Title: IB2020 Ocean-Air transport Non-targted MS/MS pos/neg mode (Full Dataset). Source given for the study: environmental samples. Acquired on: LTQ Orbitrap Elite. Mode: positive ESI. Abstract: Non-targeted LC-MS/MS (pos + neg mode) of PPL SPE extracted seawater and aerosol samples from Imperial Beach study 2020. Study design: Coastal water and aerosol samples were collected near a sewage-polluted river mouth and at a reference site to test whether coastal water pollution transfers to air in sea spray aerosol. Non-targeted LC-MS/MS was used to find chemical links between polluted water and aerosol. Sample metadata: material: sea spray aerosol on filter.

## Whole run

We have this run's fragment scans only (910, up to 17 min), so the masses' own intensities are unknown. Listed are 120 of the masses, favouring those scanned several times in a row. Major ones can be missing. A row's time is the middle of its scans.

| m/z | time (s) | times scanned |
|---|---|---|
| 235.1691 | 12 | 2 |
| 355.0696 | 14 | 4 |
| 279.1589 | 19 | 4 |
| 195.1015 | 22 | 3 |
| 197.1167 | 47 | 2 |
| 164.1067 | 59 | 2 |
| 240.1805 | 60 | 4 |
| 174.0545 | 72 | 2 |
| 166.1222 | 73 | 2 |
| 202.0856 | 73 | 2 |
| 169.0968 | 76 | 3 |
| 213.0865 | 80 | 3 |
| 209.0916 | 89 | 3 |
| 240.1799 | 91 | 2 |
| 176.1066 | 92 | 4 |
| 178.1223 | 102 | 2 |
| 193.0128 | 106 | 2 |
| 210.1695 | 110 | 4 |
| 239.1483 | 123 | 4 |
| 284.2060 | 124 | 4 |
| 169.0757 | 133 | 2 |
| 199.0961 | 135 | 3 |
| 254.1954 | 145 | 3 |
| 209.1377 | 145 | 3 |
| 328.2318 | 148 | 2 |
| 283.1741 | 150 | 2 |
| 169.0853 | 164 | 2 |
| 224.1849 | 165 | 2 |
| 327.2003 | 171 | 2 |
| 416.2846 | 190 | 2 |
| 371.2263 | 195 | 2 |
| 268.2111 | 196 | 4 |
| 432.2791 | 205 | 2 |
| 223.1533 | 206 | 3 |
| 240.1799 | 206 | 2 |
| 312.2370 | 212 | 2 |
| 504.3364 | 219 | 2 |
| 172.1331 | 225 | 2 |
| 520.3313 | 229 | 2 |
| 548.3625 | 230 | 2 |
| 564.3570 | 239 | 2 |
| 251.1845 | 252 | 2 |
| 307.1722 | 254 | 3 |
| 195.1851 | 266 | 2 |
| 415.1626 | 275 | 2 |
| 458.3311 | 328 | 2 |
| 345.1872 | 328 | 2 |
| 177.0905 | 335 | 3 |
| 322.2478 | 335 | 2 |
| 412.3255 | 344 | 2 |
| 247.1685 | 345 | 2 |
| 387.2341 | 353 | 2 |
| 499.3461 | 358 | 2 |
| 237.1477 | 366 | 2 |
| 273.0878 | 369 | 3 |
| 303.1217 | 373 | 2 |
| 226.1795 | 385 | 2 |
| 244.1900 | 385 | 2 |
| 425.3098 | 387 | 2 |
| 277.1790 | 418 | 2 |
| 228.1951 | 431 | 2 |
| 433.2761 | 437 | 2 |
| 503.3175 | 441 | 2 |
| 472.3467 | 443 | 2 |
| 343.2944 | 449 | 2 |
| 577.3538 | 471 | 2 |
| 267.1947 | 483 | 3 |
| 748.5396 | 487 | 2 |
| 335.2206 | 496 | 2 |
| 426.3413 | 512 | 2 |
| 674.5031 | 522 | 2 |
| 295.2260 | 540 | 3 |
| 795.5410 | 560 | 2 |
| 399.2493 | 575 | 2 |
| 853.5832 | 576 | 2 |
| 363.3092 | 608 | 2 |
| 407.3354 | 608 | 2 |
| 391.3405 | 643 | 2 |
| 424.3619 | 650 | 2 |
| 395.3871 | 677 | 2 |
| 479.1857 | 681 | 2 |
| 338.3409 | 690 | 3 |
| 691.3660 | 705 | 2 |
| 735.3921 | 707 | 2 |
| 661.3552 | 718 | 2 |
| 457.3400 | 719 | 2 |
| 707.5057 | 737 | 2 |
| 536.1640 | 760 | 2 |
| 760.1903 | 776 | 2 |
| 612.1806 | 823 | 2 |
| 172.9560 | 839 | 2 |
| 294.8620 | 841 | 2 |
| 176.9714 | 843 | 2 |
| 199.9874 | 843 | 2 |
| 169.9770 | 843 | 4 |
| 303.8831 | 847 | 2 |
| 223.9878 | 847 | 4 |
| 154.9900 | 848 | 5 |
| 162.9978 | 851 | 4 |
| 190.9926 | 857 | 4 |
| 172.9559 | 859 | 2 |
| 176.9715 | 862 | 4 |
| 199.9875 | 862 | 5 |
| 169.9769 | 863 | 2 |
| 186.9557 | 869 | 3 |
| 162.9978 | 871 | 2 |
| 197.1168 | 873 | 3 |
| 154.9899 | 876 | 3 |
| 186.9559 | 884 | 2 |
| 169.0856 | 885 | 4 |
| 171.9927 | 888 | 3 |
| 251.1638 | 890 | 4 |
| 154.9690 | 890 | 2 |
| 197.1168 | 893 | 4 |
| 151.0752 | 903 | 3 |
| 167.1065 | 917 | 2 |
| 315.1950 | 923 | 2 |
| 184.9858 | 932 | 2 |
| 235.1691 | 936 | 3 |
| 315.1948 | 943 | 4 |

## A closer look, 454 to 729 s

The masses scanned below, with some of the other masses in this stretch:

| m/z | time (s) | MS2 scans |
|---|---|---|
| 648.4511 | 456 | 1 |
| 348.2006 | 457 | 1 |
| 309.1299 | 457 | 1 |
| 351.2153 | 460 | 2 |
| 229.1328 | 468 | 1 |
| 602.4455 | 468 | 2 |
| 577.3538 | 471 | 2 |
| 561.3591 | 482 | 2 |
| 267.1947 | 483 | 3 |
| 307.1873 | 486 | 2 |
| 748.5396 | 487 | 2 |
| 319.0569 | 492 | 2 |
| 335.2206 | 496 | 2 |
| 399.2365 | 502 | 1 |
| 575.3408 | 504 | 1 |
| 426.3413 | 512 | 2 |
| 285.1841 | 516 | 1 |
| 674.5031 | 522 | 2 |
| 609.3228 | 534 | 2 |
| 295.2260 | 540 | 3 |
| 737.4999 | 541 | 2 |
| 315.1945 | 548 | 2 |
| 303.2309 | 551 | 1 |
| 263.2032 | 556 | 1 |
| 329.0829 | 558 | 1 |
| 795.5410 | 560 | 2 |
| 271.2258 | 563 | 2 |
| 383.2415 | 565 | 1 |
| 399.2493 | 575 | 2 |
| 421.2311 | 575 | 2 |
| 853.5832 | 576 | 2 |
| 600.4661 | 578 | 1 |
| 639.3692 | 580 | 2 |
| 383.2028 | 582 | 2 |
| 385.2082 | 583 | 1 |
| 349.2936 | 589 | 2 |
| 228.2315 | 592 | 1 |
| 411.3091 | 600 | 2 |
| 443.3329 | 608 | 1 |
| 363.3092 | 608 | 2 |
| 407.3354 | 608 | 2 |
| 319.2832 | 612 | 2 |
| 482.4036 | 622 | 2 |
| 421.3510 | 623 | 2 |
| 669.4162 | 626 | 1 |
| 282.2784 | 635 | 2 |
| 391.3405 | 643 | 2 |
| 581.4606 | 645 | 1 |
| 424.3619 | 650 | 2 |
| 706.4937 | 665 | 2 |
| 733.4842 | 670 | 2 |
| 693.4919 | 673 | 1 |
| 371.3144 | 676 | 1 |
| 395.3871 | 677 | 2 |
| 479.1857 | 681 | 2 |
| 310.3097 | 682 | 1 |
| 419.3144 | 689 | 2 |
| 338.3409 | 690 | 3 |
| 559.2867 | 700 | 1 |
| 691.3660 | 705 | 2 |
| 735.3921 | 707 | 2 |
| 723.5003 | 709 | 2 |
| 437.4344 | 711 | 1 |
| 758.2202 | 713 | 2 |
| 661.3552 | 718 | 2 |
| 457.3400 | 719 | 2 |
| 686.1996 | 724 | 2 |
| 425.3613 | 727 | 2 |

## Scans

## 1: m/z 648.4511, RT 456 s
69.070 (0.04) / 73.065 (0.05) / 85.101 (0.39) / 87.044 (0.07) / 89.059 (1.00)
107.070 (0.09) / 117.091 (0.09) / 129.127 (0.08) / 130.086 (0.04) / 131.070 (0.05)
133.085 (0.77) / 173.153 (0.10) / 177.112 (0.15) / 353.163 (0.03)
Tentatively CCCCCCOCCOCCOCCOCCOCCOCCOCCOCCOCCOCCOCCOCCO (C30H62O13, [M+NH4]+). Likely class: Organooxygen compounds.
Fragment ions:
73.065 C4H9O+
85.101 C6H13+
87.044 C4H7O2+
89.059 C4H9O2+
107.070 C4H11O3+
117.091 C6H13O2+
129.127 C8H17O+
131.070 C6H11O3+
133.085 C6H13O3+
173.153 C10H21O2+
177.112 C8H17O4+
Chance of each structure for C30H62O13 [M+NH4]+:
CCCCCCOCCOCCOCCOCCOCCOCCOCCOCCOCCOCCOCCOCCO (0.53)
CCC(C)CCOCCOCCOCCOCCOCCOCCOCCOCCOCCOCCOCCOCCO (in silico) (0.03)
none of these (0.44)

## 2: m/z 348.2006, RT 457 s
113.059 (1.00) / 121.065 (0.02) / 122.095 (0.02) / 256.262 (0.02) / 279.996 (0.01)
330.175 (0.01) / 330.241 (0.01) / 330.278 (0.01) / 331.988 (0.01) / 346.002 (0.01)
Tentatively Tetraethylene glycol dimethacrylate, C=C(C)C(=O)OCCOCCOCCOCCOC(=O)C(=C)C (C16H26O7, [M+NH4]+).
Fragment ions:
113.059 C6H9O2+
Chance of each structure for C16H26O7 [M+NH4]+:
Tetraethylene glycol dimethacrylate, C=C(C)C(=O)OCCOCCOCCOCCOC(=O)C(=C)C (0.67)
none of these (0.33)

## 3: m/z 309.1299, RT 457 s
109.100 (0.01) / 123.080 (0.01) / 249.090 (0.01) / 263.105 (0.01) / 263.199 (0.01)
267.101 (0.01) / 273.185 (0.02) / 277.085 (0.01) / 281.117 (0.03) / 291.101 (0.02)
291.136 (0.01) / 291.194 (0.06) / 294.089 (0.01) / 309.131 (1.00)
Ion formula C14H22NaO6+; adduct and structure open. This ion alone may not settle the call.

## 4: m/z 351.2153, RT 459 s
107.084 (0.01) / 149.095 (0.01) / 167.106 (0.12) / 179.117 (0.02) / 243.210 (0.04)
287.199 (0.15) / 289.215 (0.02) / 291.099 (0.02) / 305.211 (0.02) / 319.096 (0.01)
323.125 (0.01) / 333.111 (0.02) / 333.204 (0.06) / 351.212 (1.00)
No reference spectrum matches. No formula scored well. Neutral losses: H2O to 333.204, CH2O2 + H2O to 287.199. Low-mass fragments fit 149.095 C10H13O+.

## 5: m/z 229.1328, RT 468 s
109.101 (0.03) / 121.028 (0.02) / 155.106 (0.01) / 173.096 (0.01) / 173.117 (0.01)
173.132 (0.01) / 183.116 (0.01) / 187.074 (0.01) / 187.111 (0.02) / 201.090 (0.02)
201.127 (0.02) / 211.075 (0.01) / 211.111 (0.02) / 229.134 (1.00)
Best ion formula, uncertain: C14H17N2O+.

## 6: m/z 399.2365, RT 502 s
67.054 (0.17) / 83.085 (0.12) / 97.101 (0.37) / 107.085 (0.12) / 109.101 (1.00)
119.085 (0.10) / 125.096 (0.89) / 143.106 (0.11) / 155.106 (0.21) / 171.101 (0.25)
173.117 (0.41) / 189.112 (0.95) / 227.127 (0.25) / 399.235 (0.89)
Ion formula C21H35O7+; adduct and structure open.
Fragment ions:
67.054 C5H7+
83.085 C6H11+
97.101 C7H13+
107.085 C8H11+
109.101 C8H13+
119.085 C9H11+
125.096 C8H13O+
143.106 C8H15O2+
155.106 C9H15O2+
171.101 C9H15O3+
173.117 C9H17O3+
189.112 C9H17O4+
227.127 C12H19O4+ (C9H16O3 lost)
399.235 C21H35O7+ precursor

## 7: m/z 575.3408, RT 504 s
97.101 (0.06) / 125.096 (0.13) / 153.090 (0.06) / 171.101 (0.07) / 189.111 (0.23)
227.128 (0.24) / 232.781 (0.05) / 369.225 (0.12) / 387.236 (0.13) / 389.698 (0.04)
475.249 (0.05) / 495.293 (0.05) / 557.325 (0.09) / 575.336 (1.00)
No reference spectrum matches. No formula scored well. Low-mass fragments fit 171.101 C9H15O3+, 153.090 C9H13O2+, 125.096 C8H13O+, 97.101 C7H13+.

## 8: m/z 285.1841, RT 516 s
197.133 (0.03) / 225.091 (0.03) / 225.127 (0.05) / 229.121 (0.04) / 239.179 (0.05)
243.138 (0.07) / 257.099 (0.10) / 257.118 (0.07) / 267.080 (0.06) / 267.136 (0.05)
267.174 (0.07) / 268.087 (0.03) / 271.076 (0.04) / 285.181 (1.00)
Ion formula C19H25O2+; adduct and structure open.

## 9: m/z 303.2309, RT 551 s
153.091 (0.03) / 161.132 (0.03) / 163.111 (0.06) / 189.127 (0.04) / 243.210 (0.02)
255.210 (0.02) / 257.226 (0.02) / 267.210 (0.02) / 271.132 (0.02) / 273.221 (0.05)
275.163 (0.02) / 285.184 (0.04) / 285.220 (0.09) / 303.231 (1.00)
Ion formula C20H31O2+; adduct and structure open.
Fragment ions:
153.091 C9H13O2+ (C11H18 lost)
161.132 C12H17+ (C8H14O2 lost)
163.111 C11H15O+ (C9H16O lost)
189.127 C13H17O+ (C7H14O lost)
243.210 C18H27+ (C2H4O2 lost)
255.210 C19H27+ (CH4O2 lost)
257.226 C19H29+ (CH2O2 lost)
267.210 C20H27+ (2 H2O lost)
273.221 C19H29O+ (CH2O lost)
285.220 C20H29O+ (H2O lost)
303.231 C20H31O2+ precursor

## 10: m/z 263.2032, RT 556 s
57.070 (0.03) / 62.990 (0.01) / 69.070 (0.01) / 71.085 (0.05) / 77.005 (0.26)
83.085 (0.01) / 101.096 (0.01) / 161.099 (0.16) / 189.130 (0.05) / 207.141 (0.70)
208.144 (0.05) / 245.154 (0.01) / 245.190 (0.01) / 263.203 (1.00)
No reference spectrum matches. Ranked ion formulas (unconfirmed): C14H31O2S+, score 0.32. Neutral losses: C4H8 to 207.141. Low-mass fragments fit 71.085 C5H11+.

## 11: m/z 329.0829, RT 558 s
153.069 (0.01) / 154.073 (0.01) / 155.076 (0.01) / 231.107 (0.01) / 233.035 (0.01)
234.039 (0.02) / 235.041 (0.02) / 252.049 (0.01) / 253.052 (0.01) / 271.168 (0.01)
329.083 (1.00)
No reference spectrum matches. No formula scored well. Neutral losses: H3PO4 to 231.107. Low-mass fragments fit 153.069 C12H9+.

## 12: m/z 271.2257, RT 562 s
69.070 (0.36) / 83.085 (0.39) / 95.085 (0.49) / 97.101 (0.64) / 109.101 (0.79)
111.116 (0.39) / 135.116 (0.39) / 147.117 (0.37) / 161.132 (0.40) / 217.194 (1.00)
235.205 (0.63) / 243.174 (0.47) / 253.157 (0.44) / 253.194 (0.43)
Ion formula C16H31O3+; adduct and structure open.
Fragment ions:
69.070 C5H9+
83.085 C6H11+ (C10H20O3 lost)
95.085 C7H11+ (C9H20O3 lost)
97.101 C7H13+ (C9H18O3 lost)
109.101 C8H13+ (C8H18O3 lost)
111.116 C8H15+ (C8H16O3 lost)
135.116 C10H15+
147.117 C11H15+
217.194 C16H25+ (3 H2O lost)
235.205 C16H27O+ (2 H2O lost)

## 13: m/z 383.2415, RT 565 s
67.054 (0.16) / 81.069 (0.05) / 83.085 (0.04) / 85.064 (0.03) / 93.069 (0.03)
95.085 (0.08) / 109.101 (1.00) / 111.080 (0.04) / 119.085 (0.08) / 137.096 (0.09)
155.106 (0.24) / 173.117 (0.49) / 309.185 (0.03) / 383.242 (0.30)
Best ion formula, uncertain: C21H35O6+. This spectrum alone may not be enough to confirm it.
Fragment ions:
67.054 C5H7+
81.069 C6H9+
95.085 C7H11+
109.101 C8H13+
111.080 C7H11O+
119.085 C9H11+
137.096 C9H13O+
155.106 C9H15O2+
173.117 C9H17O3+
383.242 C21H35O6+ precursor

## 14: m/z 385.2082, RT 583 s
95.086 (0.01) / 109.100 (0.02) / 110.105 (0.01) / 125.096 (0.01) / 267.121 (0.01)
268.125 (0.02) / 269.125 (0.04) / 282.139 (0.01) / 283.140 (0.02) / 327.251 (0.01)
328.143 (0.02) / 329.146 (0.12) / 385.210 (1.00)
Best ion formula, uncertain: C20H30N2NaO4+.
Fragment ions:
95.086 C7H11+
109.100 C8H13+
125.096 C8H13O+
269.125 C14H18N2NaO2+ (C6H12O2 lost)
283.140 C15H20N2NaO2+ (C5H10O2 lost)
329.146 C16H22N2NaO4+ (C4H8 lost)
385.210 C20H30N2NaO4+ precursor

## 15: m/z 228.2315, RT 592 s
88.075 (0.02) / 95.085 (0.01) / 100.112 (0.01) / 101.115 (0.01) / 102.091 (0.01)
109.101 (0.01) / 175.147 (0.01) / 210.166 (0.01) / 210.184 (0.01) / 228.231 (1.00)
Ion C14H30NO+, likely [M+H]+ of C14H29NO; structure open.
Fragment ions:
88.075 C4H10NO+ (C10H20 lost)
95.085 C7H11+
100.112 C6H14N+ (C8H16O lost)
102.091 C5H12NO+ (C9H18 lost)
109.101 C8H13+
228.231 C14H30NO+ precursor
Chance of each structure for C14H29NO [M+H]+:
Tetradecanamide, CCCCCCCCCCCCCC(N)=O (0.25)
N-dodecylacetamide, CCCCCCCCCCCCNC(C)=O (0.10)
NN-Dimethyllauramide, CCCCCCCCCCCC(=O)N(C)C (0.04)
none of these (0.61)

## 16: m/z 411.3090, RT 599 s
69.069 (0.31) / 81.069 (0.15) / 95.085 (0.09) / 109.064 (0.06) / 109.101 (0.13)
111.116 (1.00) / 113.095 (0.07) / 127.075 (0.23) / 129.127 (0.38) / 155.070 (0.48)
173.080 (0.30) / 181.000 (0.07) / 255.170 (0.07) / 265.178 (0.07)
Ion formula C24H43O5+; adduct and structure open.
Fragment ions:
69.069 C5H9+
81.069 C6H9+
95.085 C7H11+
109.064 C7H9O+
109.101 C8H13+
111.116 C8H15+
113.095 C7H13O+
127.075 C7H11O2+
129.127 C8H17O+
155.070 C8H11O3+
173.080 C8H13O4+
265.178 C16H25O3+ (C8H18O2 lost)

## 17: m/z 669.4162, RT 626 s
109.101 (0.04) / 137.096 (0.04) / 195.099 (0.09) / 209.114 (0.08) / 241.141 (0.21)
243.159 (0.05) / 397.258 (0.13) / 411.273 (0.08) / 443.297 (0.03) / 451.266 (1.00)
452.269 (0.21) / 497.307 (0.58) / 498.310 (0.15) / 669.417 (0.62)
Ion C34H62NaO11+, likely [M+Na]+ of C34H62O11; structure open.
Fragment ions:
109.101 C8H13+
195.099 C9H16NaO3+
209.114 C10H18NaO3+
241.141 C11H22NaO4+
243.159 C13H23O4+
397.258 C22H37O6+
411.273 C23H39O6+
451.266 C23H40NaO7+
497.307 C25H46NaO8+ (C9H16O3 lost)
669.417 C34H62NaO11+ precursor

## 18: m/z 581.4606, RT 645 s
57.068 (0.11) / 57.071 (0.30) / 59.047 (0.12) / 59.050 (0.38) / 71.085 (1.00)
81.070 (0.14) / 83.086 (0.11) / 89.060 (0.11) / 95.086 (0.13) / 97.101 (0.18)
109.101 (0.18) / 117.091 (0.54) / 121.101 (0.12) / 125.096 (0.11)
Ion formula C31H65O9+; adduct and structure open. This ion alone may not settle the call.
Fragment ions:
57.071 C4H9+
59.050 C3H7O+
71.085 C5H11+
81.070 C6H9+
83.086 C6H11+
95.086 C7H11+
97.101 C7H13+
109.101 C8H13+
117.091 C6H13O2+
121.101 C9H13+
125.096 C8H13O+

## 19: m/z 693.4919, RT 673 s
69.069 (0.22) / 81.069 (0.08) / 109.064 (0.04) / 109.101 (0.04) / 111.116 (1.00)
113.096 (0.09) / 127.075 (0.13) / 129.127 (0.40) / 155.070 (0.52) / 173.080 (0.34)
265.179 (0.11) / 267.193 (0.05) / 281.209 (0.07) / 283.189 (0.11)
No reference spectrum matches. Ranked ion formulas (unconfirmed): C40H69O9+, score 0.83. Top candidate: [M+H]+ of C40H68O9. If C40H69O9+: fragments: 283.189 C16H27O4+, 281.209 C17H29O3+, 265.179 C16H25O3+, 173.080 C8H13O4+, 155.070 C8H11O3+, 129.127 C8H17O+, 127.075 C7H11O2+, 113.096 C7H13O+, 111.116 C8H15+, 109.101 C8H13+, 109.064 C7H9O+, 81.069 C6H9+, 69.069 C5H9+.

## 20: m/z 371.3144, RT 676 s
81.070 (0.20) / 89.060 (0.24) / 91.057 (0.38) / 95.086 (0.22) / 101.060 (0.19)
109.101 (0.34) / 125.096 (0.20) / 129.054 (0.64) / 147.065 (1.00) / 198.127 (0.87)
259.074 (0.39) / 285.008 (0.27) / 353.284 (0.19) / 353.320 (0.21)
Ion formula C22H43O4+; adduct and structure open.
Fragment ions:
81.070 C6H9+
95.086 C7H11+
101.060 C5H9O2+
109.101 C8H13+
125.096 C8H13O+
129.054 C6H9O3+
147.065 C6H11O4+

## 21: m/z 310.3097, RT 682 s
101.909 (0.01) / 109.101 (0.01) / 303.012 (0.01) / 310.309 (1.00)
Best ion formula, uncertain: C20H40NO+.

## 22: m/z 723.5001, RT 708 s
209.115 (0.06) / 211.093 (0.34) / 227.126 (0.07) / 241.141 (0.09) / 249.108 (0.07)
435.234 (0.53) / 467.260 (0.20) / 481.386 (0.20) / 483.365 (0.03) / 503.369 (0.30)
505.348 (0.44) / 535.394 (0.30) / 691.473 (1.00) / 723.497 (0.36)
Ion C39H72NaO10+, likely [M+Na]+ of C39H72O10; structure open.
Fragment ions:
211.093 C9H16NaO4+
227.126 C12H19O4+
241.141 C11H22NaO4+
249.108 C12H18NaO4+
435.234 C22H36NaO7+
467.260 C23H40NaO8+
503.369 C29H52NaO5+
505.348 C28H50NaO6+
535.394 C30H56NaO6+ (C9H16O4 lost)
691.473 C38H68NaO9+ (CH4O lost)
723.497 C39H72NaO10+ precursor

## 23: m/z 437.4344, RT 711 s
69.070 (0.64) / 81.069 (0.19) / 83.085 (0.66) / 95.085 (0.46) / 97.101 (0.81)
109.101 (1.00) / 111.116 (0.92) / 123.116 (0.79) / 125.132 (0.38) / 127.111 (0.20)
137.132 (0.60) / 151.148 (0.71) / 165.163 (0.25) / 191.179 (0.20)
Ion C29H57O2+, likely [M+H]+ of C29H56O2; structure open.
Fragment ions:
69.070 C5H9+
81.069 C6H9+
83.085 C6H11+
95.085 C7H11+
97.101 C7H13+
109.101 C8H13+
111.116 C8H15+
123.116 C9H15+
125.132 C9H17+
127.111 C8H15O+
137.132 C10H17+
151.148 C11H19+
165.163 C12H21+
191.179 C14H23+

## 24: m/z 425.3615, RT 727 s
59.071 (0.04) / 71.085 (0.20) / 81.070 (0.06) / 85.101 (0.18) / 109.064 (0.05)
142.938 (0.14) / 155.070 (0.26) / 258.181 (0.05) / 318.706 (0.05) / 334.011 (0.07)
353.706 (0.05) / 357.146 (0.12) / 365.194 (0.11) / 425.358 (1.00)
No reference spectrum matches. No formula scored well. Low-mass fragments fit 155.070 C8H11O3+, 109.064 C7H9O+, 85.101 C6H13+, 81.070 C6H9+, 71.085 C5H11+.

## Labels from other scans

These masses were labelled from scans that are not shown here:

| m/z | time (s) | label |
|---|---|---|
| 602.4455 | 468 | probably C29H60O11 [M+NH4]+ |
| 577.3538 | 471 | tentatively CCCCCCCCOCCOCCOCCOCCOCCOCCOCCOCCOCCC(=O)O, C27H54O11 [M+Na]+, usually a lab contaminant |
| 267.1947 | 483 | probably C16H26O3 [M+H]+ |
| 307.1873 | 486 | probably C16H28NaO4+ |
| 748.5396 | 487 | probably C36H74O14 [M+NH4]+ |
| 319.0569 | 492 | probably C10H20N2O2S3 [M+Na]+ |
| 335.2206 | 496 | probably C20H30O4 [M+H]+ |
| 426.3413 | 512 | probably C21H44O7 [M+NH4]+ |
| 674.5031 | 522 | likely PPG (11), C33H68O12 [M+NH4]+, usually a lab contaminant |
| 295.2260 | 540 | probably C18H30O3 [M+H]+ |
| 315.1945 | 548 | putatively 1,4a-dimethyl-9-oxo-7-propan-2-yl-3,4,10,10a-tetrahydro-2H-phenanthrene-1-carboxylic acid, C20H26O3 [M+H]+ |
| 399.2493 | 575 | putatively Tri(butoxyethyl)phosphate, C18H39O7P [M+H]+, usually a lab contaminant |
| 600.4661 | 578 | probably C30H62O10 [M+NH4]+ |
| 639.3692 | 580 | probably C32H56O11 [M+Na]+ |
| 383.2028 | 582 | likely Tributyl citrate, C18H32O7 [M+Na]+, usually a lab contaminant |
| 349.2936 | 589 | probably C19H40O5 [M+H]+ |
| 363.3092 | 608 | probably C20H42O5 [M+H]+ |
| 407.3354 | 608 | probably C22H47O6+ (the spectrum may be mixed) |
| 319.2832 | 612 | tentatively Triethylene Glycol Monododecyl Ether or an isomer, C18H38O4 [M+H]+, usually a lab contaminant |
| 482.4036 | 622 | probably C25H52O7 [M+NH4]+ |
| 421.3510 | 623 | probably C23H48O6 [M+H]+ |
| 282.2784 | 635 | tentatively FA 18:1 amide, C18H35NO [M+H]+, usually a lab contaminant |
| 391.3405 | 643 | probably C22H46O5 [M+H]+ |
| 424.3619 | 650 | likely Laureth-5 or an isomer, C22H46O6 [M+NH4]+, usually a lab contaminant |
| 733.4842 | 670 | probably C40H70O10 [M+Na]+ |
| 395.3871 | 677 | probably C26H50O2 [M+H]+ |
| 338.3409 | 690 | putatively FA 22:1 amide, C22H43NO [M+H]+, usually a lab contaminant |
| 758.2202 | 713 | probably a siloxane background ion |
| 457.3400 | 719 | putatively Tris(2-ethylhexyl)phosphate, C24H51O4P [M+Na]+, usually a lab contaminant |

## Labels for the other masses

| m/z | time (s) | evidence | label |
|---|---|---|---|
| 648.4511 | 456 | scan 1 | tentatively CCCCCCOCCOCCOCCOCCOCCOCCOCCOCCOCCOCCOCCOCCO, C30H62O13 [M+NH4]+, usually a lab contaminant |
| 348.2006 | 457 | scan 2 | tentatively Tetraethylene glycol dimethacrylate, C16H26O7 [M+NH4]+, usually a lab contaminant |
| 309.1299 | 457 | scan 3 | probably C14H22NaO6+ |
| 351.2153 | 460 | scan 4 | no label |
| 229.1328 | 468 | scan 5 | tentatively C14H17N2O+ |
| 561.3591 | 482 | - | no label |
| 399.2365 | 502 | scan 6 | C21H35O7+ |
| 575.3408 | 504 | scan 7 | no label |
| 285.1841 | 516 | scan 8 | probably C19H25O2+ |
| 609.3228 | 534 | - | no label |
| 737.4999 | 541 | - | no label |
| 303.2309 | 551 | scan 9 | C20H31O2+ |
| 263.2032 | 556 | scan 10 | no label |
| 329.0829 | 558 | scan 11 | no label |
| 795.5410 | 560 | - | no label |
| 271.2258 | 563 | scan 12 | C16H31O3+ |
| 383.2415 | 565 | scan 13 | tentatively C21H35O6+ |
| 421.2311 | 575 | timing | probably [M+Na]+ of the molecule that gives 399.2493 (putatively Tri(butoxyethyl)phosphate), usually a lab contaminant |
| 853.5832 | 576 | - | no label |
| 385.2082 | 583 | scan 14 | tentatively C20H30N2NaO4+ |
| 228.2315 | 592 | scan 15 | probably C14H29NO [M+H]+ |
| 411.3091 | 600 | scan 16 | C24H43O5+ |
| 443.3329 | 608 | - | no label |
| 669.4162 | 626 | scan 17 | probably C34H62O11 [M+Na]+ |
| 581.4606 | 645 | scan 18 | probably C31H65O9+ |
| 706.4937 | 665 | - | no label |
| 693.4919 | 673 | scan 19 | no label |
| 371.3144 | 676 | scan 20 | C22H43O4+ |
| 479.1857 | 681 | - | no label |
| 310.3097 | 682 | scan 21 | tentatively C20H40NO+ |
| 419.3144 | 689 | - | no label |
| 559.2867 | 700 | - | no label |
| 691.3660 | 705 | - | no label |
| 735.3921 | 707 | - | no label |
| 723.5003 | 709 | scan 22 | probably C39H72O10 [M+Na]+ |
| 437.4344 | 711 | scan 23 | probably C29H56O2 [M+H]+ |
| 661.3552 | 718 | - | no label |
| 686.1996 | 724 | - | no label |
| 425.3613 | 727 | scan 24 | no label |

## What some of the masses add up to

- At 575 s, 2 masses probably come from one molecule, putatively Tri(butoxyethyl)phosphate (C18H39O7P), usually a lab contaminant: 399.2493 [M+H]+ and 421.2311 [M+Na]+.